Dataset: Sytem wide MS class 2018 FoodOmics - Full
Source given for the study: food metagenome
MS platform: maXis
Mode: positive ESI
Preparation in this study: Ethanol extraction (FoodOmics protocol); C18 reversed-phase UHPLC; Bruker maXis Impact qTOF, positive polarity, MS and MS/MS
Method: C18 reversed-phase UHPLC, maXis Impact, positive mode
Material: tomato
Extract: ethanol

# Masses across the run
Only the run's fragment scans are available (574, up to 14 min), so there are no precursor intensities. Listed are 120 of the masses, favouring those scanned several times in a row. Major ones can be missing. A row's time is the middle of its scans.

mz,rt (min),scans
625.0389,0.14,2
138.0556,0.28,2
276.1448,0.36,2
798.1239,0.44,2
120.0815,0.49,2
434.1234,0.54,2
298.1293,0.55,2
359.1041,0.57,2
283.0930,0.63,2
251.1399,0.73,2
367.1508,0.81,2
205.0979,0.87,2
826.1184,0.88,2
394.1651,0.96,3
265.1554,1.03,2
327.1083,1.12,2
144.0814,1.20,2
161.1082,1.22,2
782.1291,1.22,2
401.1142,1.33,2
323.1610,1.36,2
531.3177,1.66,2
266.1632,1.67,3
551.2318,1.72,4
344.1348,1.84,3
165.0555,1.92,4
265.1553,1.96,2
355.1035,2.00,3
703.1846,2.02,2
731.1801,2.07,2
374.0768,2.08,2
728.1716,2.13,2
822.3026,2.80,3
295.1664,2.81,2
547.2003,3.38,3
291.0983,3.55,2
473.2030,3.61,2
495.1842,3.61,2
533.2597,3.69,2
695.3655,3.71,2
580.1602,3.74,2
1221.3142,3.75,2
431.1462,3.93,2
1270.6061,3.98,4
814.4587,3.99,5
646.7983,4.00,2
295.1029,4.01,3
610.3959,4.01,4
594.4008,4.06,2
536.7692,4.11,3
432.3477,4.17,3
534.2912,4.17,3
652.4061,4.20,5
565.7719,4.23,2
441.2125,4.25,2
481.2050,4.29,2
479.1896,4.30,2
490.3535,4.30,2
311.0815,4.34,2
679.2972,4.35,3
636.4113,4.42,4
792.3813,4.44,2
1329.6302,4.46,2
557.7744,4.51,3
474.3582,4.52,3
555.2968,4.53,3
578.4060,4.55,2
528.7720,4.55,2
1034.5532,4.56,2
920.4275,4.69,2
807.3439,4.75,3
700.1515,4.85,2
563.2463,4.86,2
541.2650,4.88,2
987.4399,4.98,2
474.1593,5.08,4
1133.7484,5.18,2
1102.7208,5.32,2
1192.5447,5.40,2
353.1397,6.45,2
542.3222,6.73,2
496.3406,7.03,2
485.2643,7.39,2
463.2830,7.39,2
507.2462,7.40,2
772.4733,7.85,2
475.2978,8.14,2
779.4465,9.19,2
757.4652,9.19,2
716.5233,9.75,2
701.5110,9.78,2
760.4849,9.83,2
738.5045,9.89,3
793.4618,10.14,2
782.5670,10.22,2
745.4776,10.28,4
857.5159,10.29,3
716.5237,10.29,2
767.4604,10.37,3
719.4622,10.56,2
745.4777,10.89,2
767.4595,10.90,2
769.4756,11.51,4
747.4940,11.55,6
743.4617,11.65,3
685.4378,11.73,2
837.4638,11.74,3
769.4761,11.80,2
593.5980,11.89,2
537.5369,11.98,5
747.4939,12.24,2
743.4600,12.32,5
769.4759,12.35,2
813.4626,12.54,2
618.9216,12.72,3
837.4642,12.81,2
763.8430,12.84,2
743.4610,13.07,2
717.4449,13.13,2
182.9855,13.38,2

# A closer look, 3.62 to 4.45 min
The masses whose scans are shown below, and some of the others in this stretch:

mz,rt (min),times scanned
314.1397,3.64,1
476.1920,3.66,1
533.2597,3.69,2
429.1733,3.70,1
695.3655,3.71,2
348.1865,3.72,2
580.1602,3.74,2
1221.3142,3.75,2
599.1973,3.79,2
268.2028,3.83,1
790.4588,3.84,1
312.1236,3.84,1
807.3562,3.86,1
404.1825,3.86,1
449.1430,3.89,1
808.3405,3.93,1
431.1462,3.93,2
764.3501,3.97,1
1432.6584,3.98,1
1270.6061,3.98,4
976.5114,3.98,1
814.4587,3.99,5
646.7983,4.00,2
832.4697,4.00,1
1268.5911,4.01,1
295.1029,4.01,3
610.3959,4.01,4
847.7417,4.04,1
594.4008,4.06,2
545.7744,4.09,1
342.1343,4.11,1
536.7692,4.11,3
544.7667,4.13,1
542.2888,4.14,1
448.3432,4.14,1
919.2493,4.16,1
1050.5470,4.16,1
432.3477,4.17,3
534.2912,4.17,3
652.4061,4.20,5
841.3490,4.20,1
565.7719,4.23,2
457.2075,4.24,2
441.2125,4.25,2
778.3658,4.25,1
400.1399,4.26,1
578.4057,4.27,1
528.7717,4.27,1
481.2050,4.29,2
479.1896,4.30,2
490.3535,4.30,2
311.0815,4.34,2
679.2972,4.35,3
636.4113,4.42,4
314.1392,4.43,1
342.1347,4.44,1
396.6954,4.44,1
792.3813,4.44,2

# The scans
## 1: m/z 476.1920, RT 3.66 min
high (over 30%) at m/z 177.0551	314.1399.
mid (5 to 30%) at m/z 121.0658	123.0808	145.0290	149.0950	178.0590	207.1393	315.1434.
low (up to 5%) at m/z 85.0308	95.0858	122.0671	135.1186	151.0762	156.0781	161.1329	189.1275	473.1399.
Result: Ion C24H30NO9+, likely [M+H]+ of C24H29NO9; structure open. (p = 0.95). Class: Organooxygen compounds.
Possible structures for C24H29NO9 [M+H]+ (probability):
  COc1cc(C=CC(=O)NCCc2ccc(O)cc2)ccc1OC1OC(CO)C(O)C(O)C1O 0.47
  N-feruloyl tyramine-4-O-glucoside, COc1cc(C=CC(=O)NCCc2ccc(OC3OC(CO)C(O)C(O)C3O)cc2)ccc1O 0.30
  not listed 0.23
Peak assignments:
  m/z 314.1399 C18H20NO4+ (loss of C6H10O5)
  m/z 207.1393 C13H19O2+
  m/z 189.1275 C13H17O+
  m/z 177.0551 C10H9O3+
  m/z 145.0290 C9H5O2+
  m/z 123.0808 C8H11O+
  m/z 121.0658 C8H9O+
  m/z 95.0858 C7H11+

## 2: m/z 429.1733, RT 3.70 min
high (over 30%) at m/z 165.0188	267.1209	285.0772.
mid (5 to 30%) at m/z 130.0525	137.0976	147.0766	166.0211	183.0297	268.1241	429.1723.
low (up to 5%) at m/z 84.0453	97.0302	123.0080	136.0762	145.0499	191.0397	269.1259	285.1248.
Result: Neutral losses: C6H10O5 to 267.1209. Low-mass fragments fit 147.0766 C5H11N2O3+. Formula: undetermined. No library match.

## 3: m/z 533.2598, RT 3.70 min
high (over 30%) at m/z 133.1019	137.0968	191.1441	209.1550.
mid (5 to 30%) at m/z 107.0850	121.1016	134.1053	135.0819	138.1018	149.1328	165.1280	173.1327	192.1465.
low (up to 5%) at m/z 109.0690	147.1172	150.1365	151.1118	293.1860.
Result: Tentatively CC1=CC(=O)CC(C)(C)C1C=CC(C)OC1OC(CO)C(O)C(O)C1OC1OC(CO)C(O)C(O)C1O or a related isomer (C25H40O12, [M+H]+). (p = 0.51). Class: Fatty Acyls.
Possible structures for C25H40O12 [M+H]+ (probability):
  CC1=CC(=O)CC(C)(C)C1C=CC(C)OC1OC(CO)C(O)C(O)C1OC1OC(CO)C(O)C(O)C1O 0.12
  CC1=CC(=O)CC(C)(C)C1C=CC(C)OC1OC(COC2OC(CO)C(O)C(O)C2O)C(O)C(O)C1O 0.11
  not listed 0.77
Peak assignments:
  m/z 209.1550 C13H21O2+
  m/z 191.1441 C13H19O+
  m/z 173.1327 C13H17+
  m/z 165.1280 C11H17O+
  m/z 149.1328 C11H17+
  m/z 137.0968 C9H13O+
  m/z 135.0819 C9H11O+
  m/z 133.1019 C10H13+
  m/z 121.1016 C9H13+

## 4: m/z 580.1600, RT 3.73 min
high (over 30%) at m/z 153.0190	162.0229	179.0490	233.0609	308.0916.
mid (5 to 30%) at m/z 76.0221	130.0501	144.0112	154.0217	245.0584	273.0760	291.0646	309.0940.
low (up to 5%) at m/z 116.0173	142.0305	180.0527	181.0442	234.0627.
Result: Composition C25H30N3O11S+; not identified further. (p = 0.98).
Peak assignments:
  m/z 291.0646 C10H15N2O6S+
  m/z 181.0442 C8H9N2OS+
  m/z 162.0229 C5H8NO3S+
  m/z 153.0190 C7H5O4+
  m/z 144.0112 C5H6NO2S+
  m/z 130.0501 C5H8NO3+
  m/z 76.0221 C2H6NS+

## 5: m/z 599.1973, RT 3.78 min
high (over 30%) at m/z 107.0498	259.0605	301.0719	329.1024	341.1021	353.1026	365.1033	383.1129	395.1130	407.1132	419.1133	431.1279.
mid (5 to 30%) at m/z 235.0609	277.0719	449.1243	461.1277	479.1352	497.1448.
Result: [M+H]+ of C27H34O15, probably Phloretin + C-Hex, C-Hex, O=C(CCc1ccc(O)cc1)c1c(O)c(C2OC(CO)C(O)C(O)C2O)c(O)c(C2OC(CO)C(O)C(O)C2O)c1O. (p = 0.76).
Possible structures for C27H34O15 [M+H]+ (probability):
  Phloretin + C-Hex, C-Hex, O=C(CCc1ccc(O)cc1)c1c(O)c(C2OC(CO)C(O)C(O)C2O)c(O)c(C2OC(CO)C(O)C(O)C2O)c1O 0.76
  O=C(CCc1cc(C2OC(CO)C(O)C(O)C2O)c(O)c(C2OC(CO)C(O)C(O)C2O)c1)c1c(O)cc(O)cc1O 0.04
  not listed 0.20
Peak assignments:
  m/z 497.1448 C26H25O10+
  m/z 479.1352 C26H23O9+
  m/z 449.1243 C25H21O8+
  m/z 419.1133 C24H19O7+
  m/z 341.1021 C19H17O6+
  m/z 329.1024 C18H17O6+
  m/z 301.0719 C16H13O6+
  m/z 277.0719 C14H13O6+
  m/z 259.0605 C14H11O5+
  m/z 235.0609 C12H11O5+
  m/z 107.0498 C7H7O+ hydroxybenzyl

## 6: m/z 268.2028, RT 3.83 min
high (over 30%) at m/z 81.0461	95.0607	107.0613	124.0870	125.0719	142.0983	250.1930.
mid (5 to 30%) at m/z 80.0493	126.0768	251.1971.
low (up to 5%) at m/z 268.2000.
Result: [M+H]+ of C14H25N3O2; best candidate, uncertain: CCCCCCCC(=O)NC(CO)Cc1cnc[nH]1. (p = 0.64). Class: Fatty Acyls.
Possible structures for C14H25N3O2 [M+H]+ (probability):
  CCCCCCCC(=O)NC(CO)Cc1cnc[nH]1 0.64
  not listed 0.36
Peak assignments:
  m/z 268.2000 C14H26N3O2+ precursor
  m/z 250.1930 C14H24N3O+ (loss of H2O)
  m/z 142.0983 C6H12N3O+ (loss of C8H14O)
  m/z 125.0719 C6H9N2O+ (loss of C8H17NO)
  m/z 124.0870 C6H10N3+ (loss of C8H16O2)
  m/z 107.0613 C6H7N2+ (loss of C8H19NO2)
  m/z 95.0607 C5H7N2+ (loss of C9H19NO2)
  m/z 81.0461 C4H5N2+ (loss of C10H21NO2)
  m/z 80.0493 C5H6N+ (loss of C9H20N2O2)

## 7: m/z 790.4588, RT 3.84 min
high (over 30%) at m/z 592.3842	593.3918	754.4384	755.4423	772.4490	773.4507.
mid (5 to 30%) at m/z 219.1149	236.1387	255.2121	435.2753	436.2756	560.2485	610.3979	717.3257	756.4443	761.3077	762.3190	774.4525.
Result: Neutral losses: H2O to 772.4490, 2 H2O to 754.4384, C6H12O6 to 610.3979. Formula: undetermined. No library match.

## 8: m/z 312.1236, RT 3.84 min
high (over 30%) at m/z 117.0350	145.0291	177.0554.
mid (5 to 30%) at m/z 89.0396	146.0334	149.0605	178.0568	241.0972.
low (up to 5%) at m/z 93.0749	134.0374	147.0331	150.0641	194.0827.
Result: Composition C18H18NO4+; not identified further. (p = 1.00).
Peak assignments:
  m/z 177.0554 C10H9O3+ (loss of C8H9NO)
  m/z 149.0605 C9H9O2+ (loss of C9H9NO2)
  m/z 145.0291 C9H5O2+ (loss of C9H13NO2)
  m/z 89.0396 C7H5+

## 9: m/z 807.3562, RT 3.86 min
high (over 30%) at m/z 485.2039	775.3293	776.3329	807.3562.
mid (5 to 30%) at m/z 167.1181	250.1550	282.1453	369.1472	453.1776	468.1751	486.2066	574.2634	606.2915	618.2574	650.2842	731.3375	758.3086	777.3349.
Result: Neutral losses: CH4O to 775.3293. Formula: undetermined. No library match.

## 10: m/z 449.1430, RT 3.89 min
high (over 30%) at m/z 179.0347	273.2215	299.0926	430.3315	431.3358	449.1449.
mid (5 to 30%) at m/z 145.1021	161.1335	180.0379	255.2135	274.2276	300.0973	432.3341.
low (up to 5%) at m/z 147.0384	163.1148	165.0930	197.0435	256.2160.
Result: Low-mass fragments fit 161.1335 C12H17+, 145.1021 C11H13+. Formula: undetermined. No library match.

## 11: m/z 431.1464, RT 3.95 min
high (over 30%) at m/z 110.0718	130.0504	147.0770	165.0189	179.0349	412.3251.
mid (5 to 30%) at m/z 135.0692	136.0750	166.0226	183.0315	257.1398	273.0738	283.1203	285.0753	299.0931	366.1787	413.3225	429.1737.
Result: Ion C21H23N2O8+, likely [M+H]+ of C21H22N2O8; structure open. A better scan would help confirm this. (p = 0.91).
Peak assignments:
  m/z 299.0931 C17H15O5+ (loss of C4H8N2O3)
  m/z 283.1203 C14H19O6+ (loss of C7H4N2O2)
  m/z 273.0738 C10H13N2O7+ (loss of C11H10O)
  m/z 179.0349 C9H7O4+
  m/z 165.0189 C8H5O4+
  m/z 147.0770 C5H11N2O3+
  m/z 135.0692 C8H9NO+•
  m/z 130.0504 C5H8NO3+

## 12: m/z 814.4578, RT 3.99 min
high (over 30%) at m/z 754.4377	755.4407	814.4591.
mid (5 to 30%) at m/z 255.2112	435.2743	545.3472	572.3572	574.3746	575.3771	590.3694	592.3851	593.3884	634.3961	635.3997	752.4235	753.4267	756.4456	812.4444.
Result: Neutral losses: C2H4O2 to 754.4377, C6H12O6 to 634.3961. Formula: undetermined. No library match.

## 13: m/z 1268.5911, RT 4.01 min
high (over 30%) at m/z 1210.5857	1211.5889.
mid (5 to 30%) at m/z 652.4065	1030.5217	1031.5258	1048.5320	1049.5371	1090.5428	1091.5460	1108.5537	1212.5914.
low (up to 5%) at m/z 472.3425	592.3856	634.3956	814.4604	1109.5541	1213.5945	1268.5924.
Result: Tentatively CC(=O)OC1CC(COC2OC(CO)C(O)C(O)C2O)CNC12OC1CC3C4CCC5CC(OC6OC(CO)C(OC7OC(CO)C(OC8OC=C(O)C(O)C8O)C(O)C7OC7OC(CO)C(O)C(O)C7O)C(O)C6O)CCC5(C)C4CCC3(C)C1C2C or a related isomer (C58H93NO29, [M+H]+). (p = 0.67).
Peak assignments:
  m/z 1268.5924 C58H94NO29+ precursor
  m/z 1210.5857 C56H92NO27+ (loss of C2H2O2)
  m/z 1108.5537 C52H86NO24+ (loss of C6H8O5)
  m/z 1091.5460 C56H83O21+
  m/z 1090.5428 C52H84NO23+ (loss of C6H10O6)
  m/z 1049.5371 C47H85O25+
  m/z 1048.5320 C50H82NO22+
  m/z 1031.5258 C47H83O24+
  m/z 1030.5217 C50H80NO21+
  m/z 472.3425 C29H46NO4+

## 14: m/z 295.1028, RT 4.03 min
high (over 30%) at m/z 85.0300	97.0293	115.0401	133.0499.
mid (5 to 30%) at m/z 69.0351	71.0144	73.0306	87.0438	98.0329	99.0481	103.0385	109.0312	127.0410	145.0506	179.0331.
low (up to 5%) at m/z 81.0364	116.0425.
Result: Composition C11H19O9+; not identified further. A better scan would help confirm this. (p = 0.98).
Possible structures for C11H20O10 [M+H-H2O]+ (probability):
  Vicianose, OC1COC(OCC2OC(O)C(O)C(O)C2O)C(O)C1O 0.04
  beta-Gal-(1->3)-Ara, OCC1OC(OC2C(O)COC(O)C2O)C(O)C(O)C1O 0.03
  Glcp-(1<->1)-Xylp, OCC1OC(OC2OCC(O)C(O)C2O)C(O)C(O)C1O 0.03
  not listed 0.90
Peak assignments:
  m/z 145.0506 C6H9O4+ (loss of C5H10O5)
  m/z 133.0499 C5H9O4+ (loss of C6H10O5)
  m/z 115.0401 C5H7O3+ (loss of C6H12O6)
  m/z 103.0385 C4H7O3+ (loss of C7H12O6)
  m/z 97.0293 C5H5O2+ (loss of C6H14O7)
  m/z 87.0438 C4H7O2+

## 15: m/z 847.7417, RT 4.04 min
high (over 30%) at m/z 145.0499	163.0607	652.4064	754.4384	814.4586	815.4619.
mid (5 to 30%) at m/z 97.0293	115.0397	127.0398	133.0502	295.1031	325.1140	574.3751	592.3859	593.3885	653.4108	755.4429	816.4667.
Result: Low-mass fragments fit 127.0398 C6H7O3+, 115.0397 C5H7O3+, 97.0293 C5H5O2+. Formula: undetermined. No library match.

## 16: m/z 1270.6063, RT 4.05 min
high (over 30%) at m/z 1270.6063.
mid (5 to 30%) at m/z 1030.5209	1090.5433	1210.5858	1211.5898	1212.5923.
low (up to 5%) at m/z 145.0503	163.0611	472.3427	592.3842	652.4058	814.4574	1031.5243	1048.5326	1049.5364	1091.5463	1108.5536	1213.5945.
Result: Ion C58H96NO29+, likely [M+H]+ of C58H95NO29; structure open. (p = 0.89).
Possible structures for C58H95NO29 [M+H]+ (probability):
  Esculeoside A, CC(=O)OC1CC(COC2OC(CO)C(O)C(O)C2O)CNC12OC1CC3C4CCC5CC(OC6OC(CO)C(OC7OC(CO)C(O)C(OC8OCC(O)C(O)C8O)C7OC7OC(CO)C(O)C(O)C7O)C(O)C6O)CCC5(C)C4CCC3(C)C1C2C 0.47
  CC(=O)OC1C(OC2OC(CO)C(O)C(O)C2O)C(C)CNC12OC1CC3C4CCC5CC(OC6OC(CO)C(OC7OC(CO)C(O)C(OC8OCC(O)C(O)C8O)C7OC7OC(CO)C(O)C(O)C7O)C(O)C6O)CCC5(C)C4CCC3(C)C1C2C 0.09
  CC(=O)OC1CC(COC2OC(CO)C(O)C(O)C2O)CNC12OC1CC3C4CCC5CC(OC6OC(CO)C(OC7OC(CO)C(OC8OCC(O)C(O)C8O)C(O)C7OC7OC(CO)C(O)C(O)C7O)C(O)C6O)CCC5(C)C4CCC3(C)C1C2C 0.09
  CC(=O)OC1CC(COC2OC(CO)C(O)C(O)C2O)CNC12OC1CC3C4CCC5CC(OC6OC(CO)C(OC7OC(CO)C(O)C(O)C7OC7OC(CO)C(O)C(OC8OCC(O)C(O)C8O)C7O)C(O)C6O)CCC5(C)C4CCC3(C)C1C2C 0.06
  not listed 0.29
Peak assignments:
  m/z 1270.6063 C58H96NO29+ precursor
  m/z 1210.5858 C56H92NO27+ (loss of C2H4O2)
  m/z 1108.5536 C52H86NO24+ (loss of C6H10O5)
  m/z 1091.5463 C56H83O21+
  m/z 1090.5433 C52H84NO23+ (loss of C6H12O6)
  m/z 1048.5326 C50H82NO22+
  m/z 1031.5243 C46H81NO24+•
  m/z 1030.5209 C50H80NO21+
  m/z 472.3427 C29H46NO4+
  m/z 163.0611 C6H11O5+
  m/z 145.0503 C6H9O4+

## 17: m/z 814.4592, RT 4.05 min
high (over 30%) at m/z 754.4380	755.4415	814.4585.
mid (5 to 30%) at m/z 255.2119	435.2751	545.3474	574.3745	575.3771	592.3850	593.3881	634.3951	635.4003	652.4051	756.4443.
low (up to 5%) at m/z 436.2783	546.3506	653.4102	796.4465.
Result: Neutral losses: C2H4O2 to 754.4380, C6H12O6 to 634.3951. Formula: undetermined. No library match.

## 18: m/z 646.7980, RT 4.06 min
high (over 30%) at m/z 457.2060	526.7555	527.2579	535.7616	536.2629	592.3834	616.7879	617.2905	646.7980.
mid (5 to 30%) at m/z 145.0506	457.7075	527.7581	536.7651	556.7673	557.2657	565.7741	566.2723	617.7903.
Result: Neutral losses: CH2O to 616.7879. Formula: undetermined. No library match.

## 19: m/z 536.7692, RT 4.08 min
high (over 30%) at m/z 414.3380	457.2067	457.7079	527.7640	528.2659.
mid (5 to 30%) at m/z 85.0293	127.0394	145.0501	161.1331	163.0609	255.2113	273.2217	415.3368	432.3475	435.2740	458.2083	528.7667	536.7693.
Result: Low-mass fragments fit 161.1331 C12H17+, 85.0293 C4H5O2+. Formula: undetermined. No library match.

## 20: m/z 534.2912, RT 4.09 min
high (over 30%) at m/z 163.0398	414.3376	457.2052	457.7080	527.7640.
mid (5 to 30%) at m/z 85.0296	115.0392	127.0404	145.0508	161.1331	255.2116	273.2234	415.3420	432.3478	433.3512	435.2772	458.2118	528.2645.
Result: Low-mass fragments fit 161.1331 C12H17+, 115.0392 C5H7O3+, 85.0296 C4H5O2+. Formula: undetermined. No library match.

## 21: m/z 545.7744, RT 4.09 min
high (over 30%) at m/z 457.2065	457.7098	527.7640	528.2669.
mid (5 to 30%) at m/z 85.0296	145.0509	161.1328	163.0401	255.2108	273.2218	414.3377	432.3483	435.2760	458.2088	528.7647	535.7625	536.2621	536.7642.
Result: Neutral losses: H2O to 527.7640. Low-mass fragments fit 161.1328 C12H17+, 85.0296 C4H5O2+. Formula: undetermined. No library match.

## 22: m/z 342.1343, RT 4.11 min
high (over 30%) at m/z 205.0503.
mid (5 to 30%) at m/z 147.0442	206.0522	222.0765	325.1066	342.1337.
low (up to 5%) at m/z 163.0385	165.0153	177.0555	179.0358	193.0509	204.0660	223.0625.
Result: [M+H]+ of C19H19NO5, probably O=C1CC(c2ccc(O)cc2)Oc2cc(O)c(C3CCCN3)c(O)c21. (p = 0.77).
Possible structures for C19H19NO5 [M+H]+ (probability):
  O=C1CC(c2ccc(O)cc2)Oc2cc(O)c(C3CCCN3)c(O)c21 0.77
  not listed 0.23
Peak assignments:
  m/z 342.1337 C19H20NO5+ precursor
  m/z 222.0765 C11H12NO4+ (loss of C8H8O)
  m/z 205.0503 C11H9O4+ (loss of C8H11NO)
  m/z 204.0660 C11H10NO3+ (loss of C8H10O2)
  m/z 177.0555 C10H9O3+ (loss of C9H11NO2)
  m/z 147.0442 C9H7O2+ (loss of C10H13NO3)

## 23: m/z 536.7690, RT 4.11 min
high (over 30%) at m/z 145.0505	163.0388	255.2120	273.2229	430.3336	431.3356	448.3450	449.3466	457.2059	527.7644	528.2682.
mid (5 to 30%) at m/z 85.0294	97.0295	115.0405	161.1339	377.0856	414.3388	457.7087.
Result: Low-mass fragments fit 161.1339 C12H17+, 97.0295 C5H5O2+, 85.0294 C4H5O2+. Formula: undetermined. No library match.

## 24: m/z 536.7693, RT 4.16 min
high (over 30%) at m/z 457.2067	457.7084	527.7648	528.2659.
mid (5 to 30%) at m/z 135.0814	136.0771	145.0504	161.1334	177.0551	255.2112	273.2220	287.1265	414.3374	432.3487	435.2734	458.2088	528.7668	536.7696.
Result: Low-mass fragments fit 161.1334 C12H17+, 136.0771 C8H10NO+, 135.0814 C9H11O+. Formula: undetermined. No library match.

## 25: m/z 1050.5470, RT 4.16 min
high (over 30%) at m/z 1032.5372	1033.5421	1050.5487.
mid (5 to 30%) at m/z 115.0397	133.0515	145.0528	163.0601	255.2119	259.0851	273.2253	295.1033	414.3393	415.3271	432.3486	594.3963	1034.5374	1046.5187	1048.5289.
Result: Ion C50H84NO22+, likely [M+H]+ of C50H83NO22; structure open. (p = 0.96). Class: Steroids and steroid derivatives.
Possible structures for C50H83NO22 [M+H]+ (probability):
  Lycoperoside H, CC1CNC2C(C)C3C(CC4C5CCC6CC(OC7OC(CO)C(OC8OC(CO)C(O)C(OC9OCC(O)C(O)C9O)C8OC8OC(CO)C(O)C(O)C8O)C(O)C7O)CCC6(C)C5CCC43C)OC2(O)C1 0.18
  CC1CNC2(OC3CC4C5CCC6CC(OC7OC(CO)C(OC8OC(CO)C(O)C(OC9OCC(O)C(O)C9O)C8OC8OC(CO)C(O)C(O)C8O)C(O)C7O)CCC6(C)C5CCC4(C)C3C2C)C(O)C1 (in silico) 0.15
  not listed 0.67
Peak assignments:
  m/z 1050.5487 C50H84NO22+ precursor
  m/z 1034.5374 C50H82O22+•
  m/z 1032.5372 C50H82NO21+ (loss of H2O)
  m/z 594.3963 C37H54O6+•
  m/z 432.3486 C27H46NO3+
  m/z 415.3271 C30H41N+•
  m/z 414.3393 C27H44NO2+
  m/z 295.1033 C11H19O9+
  m/z 255.2119 C19H27+
  m/z 163.0601 C6H11O5+
  m/z 145.0528 C9H7NO+•
  m/z 115.0397 C5H7O3+

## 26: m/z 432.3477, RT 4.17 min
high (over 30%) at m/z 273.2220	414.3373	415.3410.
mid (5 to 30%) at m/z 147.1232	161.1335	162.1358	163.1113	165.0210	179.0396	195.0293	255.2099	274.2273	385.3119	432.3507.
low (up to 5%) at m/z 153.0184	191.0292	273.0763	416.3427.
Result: Ion C27H46NO3+, likely [M+H]+ of C27H45NO3; structure open. A better scan would help confirm this. (p = 0.91).
Possible structures for C27H45NO3 [M+H]+ (probability):
  CC1CNC2C(C)C3C(CC4C5CCC6CC(O)CCC6(C)C5CCC43C)OC2(O)C1 0.32
  CC1CNC2(CC1O)OC1CC3C4CCC5CC(O)CCC5(C)C4CCC3(C)C1C2C 0.05
  Peimine, CC1CCC2N(C1)CC1C3CC4C(CC(O)C5CC(O)CCC54C)C3CCC1C2(C)O 0.03
  not listed 0.60
Peak assignments:
  m/z 432.3507 C27H46NO3+ precursor
  m/z 414.3373 C27H44NO2+ (loss of H2O)
  m/z 385.3119 C26H41O2+ (loss of CH5NO)
  m/z 273.2220 C19H29O+ (loss of C8H17NO2)
  m/z 161.1335 C12H17+

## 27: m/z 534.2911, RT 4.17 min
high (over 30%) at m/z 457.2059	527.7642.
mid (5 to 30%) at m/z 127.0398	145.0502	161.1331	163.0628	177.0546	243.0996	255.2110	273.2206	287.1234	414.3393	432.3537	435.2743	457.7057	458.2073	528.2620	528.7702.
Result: Low-mass fragments fit 161.1331 C12H17+, 127.0398 C6H7O3+. Formula: undetermined. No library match.

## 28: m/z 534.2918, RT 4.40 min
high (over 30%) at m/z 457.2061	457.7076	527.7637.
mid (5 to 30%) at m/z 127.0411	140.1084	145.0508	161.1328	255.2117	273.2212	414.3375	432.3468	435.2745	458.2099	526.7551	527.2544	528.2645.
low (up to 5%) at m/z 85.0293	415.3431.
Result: Low-mass fragments fit 161.1328 C12H17+, 140.1084 C8H14NO+. Formula: undetermined. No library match.

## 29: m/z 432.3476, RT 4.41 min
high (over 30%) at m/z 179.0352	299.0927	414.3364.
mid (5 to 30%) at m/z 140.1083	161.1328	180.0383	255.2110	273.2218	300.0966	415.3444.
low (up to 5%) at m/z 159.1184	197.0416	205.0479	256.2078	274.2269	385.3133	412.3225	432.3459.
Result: Composition C27H46NO3+; not identified further. A better scan would help confirm this.

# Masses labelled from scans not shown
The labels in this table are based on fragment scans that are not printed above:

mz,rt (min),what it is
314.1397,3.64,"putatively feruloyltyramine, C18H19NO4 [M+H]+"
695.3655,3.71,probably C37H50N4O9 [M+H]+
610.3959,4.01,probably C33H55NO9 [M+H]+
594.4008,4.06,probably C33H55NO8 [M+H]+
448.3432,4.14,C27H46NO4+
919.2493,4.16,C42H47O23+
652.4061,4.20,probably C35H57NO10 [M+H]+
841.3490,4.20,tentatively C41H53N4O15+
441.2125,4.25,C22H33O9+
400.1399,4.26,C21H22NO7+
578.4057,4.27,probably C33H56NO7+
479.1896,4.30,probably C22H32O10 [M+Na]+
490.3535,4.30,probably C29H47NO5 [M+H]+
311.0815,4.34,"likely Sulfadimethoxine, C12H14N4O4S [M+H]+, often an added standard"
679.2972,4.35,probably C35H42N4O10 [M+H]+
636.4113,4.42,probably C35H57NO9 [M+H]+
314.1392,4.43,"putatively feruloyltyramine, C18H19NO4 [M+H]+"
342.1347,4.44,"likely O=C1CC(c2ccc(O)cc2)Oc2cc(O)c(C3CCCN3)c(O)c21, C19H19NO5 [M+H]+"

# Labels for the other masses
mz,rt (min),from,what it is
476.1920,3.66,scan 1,probably C24H29NO9 [M+H]+
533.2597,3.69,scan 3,"tentatively CC1=CC(=O)CC(C)(C)C1C=CC(C)OC1OC(CO)C(O)C(O)C1OC1OC(CO)C(O)C(O)C1O or an isomer, C25H40O12 [M+H]+"
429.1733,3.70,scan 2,unlabelled
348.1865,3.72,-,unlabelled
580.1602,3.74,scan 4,C25H30N3O11S+
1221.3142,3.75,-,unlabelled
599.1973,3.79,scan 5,"likely Phloretin + C-Hex, C-Hex, C27H34O15 [M+H]+"
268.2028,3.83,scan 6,"tentatively CCCCCCCC(=O)NC(CO)Cc1cnc[nH]1, C14H25N3O2 [M+H]+"
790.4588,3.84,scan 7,unlabelled
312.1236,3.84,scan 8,C18H18NO4+
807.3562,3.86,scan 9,unlabelled
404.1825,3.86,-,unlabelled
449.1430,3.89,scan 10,unlabelled
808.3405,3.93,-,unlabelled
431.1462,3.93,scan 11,probably C21H22N2O8 [M+H]+
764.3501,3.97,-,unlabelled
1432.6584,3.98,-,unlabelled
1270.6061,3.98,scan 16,probably C58H95NO29 [M+H]+
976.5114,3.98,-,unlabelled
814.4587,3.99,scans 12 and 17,unlabelled
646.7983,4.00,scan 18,unlabelled
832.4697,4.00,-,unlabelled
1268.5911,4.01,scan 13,"tentatively CC(=O)OC1CC(COC2OC(CO)C(O)C(O)C2O)CNC12OC1CC3C4CCC5CC(OC6OC(CO)C(OC7OC(CO)C(OC8OC=C(O)C(O)C8O)C(O)C7OC7OC(CO)C(O)C(O)C7O)C(O)C6O)CCC5(C)C4CCC3(C)C1C2C or an isomer, C58H93NO29 [M+H]+"
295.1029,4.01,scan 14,probably C11H19O9+
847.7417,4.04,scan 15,unlabelled
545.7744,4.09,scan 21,unlabelled
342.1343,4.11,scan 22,"likely O=C1CC(c2ccc(O)cc2)Oc2cc(O)c(C3CCCN3)c(O)c21, C19H19NO5 [M+H]+"
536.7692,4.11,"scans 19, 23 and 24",unlabelled
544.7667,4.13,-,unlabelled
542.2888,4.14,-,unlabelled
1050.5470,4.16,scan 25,probably C50H83NO22 [M+H]+
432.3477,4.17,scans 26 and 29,probably C27H45NO3 [M+H]+
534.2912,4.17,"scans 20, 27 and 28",unlabelled
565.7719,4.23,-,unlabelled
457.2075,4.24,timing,probably [M+H]+ of the molecule that gives 479.1896 (C22H32O10)
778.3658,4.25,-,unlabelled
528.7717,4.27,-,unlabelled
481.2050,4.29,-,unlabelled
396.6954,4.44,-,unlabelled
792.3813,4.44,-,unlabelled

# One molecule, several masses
- At 4.30 min, 2 masses probably come from one molecule, C22H32O10: 479.1896 [M+Na]+ and 457.2075 [M+H]+.